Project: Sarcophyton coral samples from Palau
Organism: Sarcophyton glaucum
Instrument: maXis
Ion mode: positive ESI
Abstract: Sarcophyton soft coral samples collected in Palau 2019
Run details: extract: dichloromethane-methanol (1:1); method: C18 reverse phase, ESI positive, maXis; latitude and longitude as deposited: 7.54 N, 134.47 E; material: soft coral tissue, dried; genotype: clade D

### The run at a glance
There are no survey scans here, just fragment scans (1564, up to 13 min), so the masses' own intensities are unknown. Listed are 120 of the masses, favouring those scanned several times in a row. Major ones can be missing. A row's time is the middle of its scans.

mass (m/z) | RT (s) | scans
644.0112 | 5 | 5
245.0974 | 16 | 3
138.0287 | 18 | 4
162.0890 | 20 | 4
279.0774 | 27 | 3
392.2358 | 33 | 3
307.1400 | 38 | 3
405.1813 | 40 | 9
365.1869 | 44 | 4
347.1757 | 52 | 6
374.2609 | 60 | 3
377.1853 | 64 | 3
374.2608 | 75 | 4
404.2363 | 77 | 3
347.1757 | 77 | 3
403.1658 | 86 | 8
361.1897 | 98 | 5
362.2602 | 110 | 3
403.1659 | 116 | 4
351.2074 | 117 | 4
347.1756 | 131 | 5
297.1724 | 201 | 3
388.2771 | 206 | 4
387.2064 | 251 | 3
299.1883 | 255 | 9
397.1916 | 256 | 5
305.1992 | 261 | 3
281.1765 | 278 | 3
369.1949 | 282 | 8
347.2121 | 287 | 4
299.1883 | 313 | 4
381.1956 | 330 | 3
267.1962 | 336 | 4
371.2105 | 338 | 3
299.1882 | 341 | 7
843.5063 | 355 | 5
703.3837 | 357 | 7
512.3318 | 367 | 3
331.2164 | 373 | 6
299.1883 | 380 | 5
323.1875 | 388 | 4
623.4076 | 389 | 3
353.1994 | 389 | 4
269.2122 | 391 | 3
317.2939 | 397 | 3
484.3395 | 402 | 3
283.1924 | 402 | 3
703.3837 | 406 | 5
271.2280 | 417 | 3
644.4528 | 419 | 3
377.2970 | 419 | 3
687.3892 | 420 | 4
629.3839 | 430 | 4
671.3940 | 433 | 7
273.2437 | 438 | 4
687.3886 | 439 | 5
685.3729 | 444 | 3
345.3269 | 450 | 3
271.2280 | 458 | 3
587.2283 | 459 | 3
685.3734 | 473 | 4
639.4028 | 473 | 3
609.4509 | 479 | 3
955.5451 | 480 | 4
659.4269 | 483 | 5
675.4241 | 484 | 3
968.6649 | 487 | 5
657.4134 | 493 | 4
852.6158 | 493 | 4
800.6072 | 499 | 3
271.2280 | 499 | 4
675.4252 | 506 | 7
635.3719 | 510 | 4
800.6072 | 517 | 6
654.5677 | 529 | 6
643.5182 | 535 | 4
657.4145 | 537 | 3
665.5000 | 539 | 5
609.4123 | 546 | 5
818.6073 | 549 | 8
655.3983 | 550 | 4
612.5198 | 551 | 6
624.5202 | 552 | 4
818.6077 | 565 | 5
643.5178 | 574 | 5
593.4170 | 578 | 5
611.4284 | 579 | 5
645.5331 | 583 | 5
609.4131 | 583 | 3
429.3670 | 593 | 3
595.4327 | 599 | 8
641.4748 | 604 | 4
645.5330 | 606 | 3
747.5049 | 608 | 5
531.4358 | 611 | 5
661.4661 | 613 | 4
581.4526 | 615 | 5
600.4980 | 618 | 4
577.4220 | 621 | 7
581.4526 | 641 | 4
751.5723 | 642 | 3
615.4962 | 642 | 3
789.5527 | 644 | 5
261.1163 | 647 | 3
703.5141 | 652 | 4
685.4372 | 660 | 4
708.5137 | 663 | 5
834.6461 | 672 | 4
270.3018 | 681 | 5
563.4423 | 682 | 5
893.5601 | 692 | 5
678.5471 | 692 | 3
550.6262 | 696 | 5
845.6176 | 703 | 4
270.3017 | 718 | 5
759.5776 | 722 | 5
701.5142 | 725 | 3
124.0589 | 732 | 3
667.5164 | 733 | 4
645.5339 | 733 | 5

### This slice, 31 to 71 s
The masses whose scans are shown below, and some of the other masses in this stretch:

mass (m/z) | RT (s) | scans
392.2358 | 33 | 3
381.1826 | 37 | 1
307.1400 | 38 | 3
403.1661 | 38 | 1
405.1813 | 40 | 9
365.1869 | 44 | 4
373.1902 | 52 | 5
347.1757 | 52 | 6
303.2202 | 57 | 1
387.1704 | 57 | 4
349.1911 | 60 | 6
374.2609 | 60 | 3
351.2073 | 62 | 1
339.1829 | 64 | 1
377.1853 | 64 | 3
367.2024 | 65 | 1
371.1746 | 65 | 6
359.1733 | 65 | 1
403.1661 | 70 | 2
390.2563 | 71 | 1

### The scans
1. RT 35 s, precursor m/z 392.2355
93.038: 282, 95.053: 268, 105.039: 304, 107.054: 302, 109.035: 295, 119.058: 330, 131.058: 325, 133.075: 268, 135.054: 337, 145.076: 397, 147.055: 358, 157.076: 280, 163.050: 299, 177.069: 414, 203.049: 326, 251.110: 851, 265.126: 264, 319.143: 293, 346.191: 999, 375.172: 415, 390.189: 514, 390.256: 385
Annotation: No confident match or formula.

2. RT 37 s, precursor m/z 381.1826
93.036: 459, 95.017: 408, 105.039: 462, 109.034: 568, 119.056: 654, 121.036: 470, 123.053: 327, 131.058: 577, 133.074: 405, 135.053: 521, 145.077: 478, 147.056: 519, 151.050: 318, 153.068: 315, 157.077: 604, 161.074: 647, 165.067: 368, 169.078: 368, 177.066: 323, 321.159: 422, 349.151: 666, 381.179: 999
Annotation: Likely metal adduct ion. Estimated probability 0.53.

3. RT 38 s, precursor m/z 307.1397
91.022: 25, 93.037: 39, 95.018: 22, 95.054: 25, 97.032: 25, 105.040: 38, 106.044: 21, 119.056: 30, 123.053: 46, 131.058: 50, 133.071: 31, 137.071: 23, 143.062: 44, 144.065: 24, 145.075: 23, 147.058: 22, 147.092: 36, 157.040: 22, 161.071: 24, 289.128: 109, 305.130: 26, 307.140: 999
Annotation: Losses from the precursor: H2O to 289.128. By mass alone: 144.065 C6H10NO3+, 137.071 C7H9N2O+.

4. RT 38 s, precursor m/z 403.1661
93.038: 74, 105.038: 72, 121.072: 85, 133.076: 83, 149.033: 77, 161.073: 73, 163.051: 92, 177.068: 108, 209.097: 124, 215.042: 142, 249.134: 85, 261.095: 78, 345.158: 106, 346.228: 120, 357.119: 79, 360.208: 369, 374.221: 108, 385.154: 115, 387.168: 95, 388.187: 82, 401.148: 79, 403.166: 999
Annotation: Ion formula probably C24H23N2O4+. This ion alone may not settle the call.

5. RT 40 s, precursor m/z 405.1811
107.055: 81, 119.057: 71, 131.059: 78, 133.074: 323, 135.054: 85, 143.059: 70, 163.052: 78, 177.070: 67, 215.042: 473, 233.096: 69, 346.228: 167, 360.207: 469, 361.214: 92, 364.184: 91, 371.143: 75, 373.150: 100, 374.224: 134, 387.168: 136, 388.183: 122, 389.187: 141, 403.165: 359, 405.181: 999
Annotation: Ion formula probably C24H25N2O4+. This scan alone may not settle the call.

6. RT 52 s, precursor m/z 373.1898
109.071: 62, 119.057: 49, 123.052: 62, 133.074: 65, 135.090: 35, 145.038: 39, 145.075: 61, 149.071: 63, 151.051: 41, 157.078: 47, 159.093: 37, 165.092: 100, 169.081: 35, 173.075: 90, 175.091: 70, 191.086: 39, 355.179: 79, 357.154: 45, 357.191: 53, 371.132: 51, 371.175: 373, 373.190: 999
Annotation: Losses from the precursor: H2O to 355.179.

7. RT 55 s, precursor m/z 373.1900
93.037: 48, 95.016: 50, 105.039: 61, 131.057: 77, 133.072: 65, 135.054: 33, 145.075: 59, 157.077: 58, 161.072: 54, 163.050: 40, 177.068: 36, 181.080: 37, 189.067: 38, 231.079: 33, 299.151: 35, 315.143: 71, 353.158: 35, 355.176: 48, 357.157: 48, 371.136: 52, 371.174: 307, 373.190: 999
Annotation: No confident match or formula.

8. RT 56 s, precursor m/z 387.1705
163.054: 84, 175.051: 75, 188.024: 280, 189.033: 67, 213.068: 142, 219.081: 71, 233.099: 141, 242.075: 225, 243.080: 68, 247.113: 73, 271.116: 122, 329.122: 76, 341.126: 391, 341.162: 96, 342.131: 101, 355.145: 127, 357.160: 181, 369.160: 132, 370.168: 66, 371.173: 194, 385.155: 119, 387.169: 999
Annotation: Likely metal adduct ion. Estimated probability 0.62.

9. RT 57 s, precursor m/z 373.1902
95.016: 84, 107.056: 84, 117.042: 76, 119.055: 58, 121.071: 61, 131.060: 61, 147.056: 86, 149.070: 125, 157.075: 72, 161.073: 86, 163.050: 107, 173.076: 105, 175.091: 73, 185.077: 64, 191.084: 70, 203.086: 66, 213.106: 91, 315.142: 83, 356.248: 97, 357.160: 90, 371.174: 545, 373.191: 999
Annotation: No annotation.

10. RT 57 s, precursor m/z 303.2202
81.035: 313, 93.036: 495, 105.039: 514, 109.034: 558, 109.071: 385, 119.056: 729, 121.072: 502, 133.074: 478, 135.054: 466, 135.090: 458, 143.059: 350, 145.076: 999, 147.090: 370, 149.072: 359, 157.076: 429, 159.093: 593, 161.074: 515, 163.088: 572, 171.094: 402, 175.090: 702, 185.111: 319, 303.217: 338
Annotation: No confident match or formula.

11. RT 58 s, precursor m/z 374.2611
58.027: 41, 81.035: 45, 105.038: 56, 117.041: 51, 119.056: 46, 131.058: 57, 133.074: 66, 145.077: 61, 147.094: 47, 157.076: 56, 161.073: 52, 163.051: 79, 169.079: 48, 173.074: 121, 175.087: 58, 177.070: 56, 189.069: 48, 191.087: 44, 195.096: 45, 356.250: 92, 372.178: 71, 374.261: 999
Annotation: Losses from the precursor: H2O to 356.250.

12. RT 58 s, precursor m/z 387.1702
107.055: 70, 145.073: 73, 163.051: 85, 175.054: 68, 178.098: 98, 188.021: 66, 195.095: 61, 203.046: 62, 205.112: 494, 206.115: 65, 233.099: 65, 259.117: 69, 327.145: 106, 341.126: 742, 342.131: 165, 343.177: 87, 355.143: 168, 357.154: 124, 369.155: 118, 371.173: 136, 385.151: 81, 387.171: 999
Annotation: Ion formula probably C24H23N2O3+. This scan alone may not settle the call.

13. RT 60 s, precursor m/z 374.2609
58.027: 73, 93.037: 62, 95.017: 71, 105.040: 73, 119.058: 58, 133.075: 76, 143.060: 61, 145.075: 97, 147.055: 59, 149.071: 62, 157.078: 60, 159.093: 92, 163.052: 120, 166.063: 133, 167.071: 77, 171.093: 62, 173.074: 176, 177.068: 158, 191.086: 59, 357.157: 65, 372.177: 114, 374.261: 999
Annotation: By mass alone: 167.071 C9H11O3+.

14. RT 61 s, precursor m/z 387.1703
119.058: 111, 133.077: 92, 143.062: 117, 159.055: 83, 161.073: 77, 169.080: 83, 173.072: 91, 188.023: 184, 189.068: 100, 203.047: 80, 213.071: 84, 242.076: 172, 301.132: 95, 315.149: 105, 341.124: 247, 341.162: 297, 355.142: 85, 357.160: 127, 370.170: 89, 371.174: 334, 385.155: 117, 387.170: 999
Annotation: Ion formula probably C24H23N2O3+. This ion alone may not settle the call.

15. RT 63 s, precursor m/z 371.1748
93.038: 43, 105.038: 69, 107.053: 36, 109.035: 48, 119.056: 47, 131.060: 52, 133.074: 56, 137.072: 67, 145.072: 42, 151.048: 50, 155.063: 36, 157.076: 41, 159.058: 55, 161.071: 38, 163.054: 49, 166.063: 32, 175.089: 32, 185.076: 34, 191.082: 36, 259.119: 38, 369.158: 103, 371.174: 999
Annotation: Unassigned.

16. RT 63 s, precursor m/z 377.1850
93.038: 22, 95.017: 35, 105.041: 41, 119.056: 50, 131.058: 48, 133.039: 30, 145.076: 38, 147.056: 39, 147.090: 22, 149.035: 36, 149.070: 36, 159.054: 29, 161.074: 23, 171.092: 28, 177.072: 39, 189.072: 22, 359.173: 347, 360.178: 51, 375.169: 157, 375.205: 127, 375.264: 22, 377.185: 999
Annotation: Losses from the precursor: H2O to 359.173. By mass alone: 171.092 C11H11N2+.

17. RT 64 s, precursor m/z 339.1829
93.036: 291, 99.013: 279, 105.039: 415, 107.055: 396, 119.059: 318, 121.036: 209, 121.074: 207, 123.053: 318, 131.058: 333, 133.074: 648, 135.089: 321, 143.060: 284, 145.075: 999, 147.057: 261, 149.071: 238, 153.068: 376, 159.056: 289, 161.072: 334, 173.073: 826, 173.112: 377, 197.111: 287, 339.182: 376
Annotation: By mass alone: 143.060 C9H7N2+.

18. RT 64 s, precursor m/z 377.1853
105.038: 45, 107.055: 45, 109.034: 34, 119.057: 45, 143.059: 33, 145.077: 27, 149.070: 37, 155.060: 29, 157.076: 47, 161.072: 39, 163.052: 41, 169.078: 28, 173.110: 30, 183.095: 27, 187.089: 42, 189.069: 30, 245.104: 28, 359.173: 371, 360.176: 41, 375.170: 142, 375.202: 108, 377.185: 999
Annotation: Losses from the precursor: H2O to 359.173.

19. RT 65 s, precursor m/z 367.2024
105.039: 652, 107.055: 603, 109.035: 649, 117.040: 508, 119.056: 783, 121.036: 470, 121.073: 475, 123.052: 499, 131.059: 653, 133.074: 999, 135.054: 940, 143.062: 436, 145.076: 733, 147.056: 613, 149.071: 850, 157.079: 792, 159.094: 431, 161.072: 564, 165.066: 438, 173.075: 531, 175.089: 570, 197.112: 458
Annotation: Likely formula C22H26N2O3 ([M+H]+, ion C22H27N2O3+).

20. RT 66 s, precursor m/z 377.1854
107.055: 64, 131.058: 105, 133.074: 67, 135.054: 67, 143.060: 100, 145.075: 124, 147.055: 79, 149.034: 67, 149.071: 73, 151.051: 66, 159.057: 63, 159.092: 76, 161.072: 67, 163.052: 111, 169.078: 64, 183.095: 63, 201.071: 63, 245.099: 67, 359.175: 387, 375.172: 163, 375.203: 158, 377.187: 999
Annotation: Losses from the precursor: H2O to 359.175. By mass alone: 143.060 C9H7N2+.

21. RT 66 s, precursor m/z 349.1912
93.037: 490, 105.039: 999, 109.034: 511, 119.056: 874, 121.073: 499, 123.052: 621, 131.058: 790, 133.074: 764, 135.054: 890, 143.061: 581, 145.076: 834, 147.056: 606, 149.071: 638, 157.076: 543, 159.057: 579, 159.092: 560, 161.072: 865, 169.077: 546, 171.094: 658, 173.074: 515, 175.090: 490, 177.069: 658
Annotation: Ion formula probably C22H25N2O2+. This ion alone may not settle the call. Much of the strong signal is not assigned to this ion.

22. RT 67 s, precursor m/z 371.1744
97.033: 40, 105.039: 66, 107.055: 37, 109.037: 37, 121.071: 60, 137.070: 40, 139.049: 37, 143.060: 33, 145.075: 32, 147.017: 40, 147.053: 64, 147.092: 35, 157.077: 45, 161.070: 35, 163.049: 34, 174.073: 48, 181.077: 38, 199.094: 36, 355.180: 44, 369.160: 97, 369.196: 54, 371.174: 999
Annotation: By mass alone: 143.060 C9H7N2+.

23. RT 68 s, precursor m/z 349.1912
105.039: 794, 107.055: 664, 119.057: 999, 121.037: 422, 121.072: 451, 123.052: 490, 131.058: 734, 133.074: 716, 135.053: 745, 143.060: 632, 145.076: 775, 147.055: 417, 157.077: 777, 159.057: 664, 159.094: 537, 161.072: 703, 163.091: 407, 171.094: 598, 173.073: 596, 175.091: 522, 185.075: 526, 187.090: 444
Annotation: Ion formula probably C22H25N2O2+. This ion alone may not settle the call. Much of the strong signal is not assigned to this ion.

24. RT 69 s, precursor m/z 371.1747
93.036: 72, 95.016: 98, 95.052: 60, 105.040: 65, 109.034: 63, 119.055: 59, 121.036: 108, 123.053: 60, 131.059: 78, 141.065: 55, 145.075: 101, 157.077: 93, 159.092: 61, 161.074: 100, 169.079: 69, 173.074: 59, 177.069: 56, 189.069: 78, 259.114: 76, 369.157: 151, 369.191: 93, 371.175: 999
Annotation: No annotation.

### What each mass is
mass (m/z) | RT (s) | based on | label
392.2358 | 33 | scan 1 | unknown
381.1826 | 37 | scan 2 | probably a metal adduct ion
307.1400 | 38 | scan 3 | unknown
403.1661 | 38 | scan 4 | tentatively C24H23N2O4+
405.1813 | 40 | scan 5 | tentatively C24H25N2O4+
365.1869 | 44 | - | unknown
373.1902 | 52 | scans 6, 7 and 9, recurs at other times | unknown (perhaps background, or a peak's tail)
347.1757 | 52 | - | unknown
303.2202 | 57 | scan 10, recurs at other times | unknown (perhaps background, or a peak's tail)
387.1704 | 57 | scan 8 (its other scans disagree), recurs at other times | probably a metal adduct ion (perhaps background, or a peak's tail)
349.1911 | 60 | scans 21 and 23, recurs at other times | tentatively C22H25N2O2+ (the spectrum may be mixed) (perhaps background, or a peak's tail)
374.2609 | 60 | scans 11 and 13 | unknown
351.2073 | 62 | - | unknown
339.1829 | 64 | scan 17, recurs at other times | unknown (perhaps background, or a peak's tail)
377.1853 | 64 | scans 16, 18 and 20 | unknown
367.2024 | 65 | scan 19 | probably C22H26N2O3 [M+H]+
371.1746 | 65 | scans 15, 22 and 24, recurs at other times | unknown (perhaps background, or a peak's tail)
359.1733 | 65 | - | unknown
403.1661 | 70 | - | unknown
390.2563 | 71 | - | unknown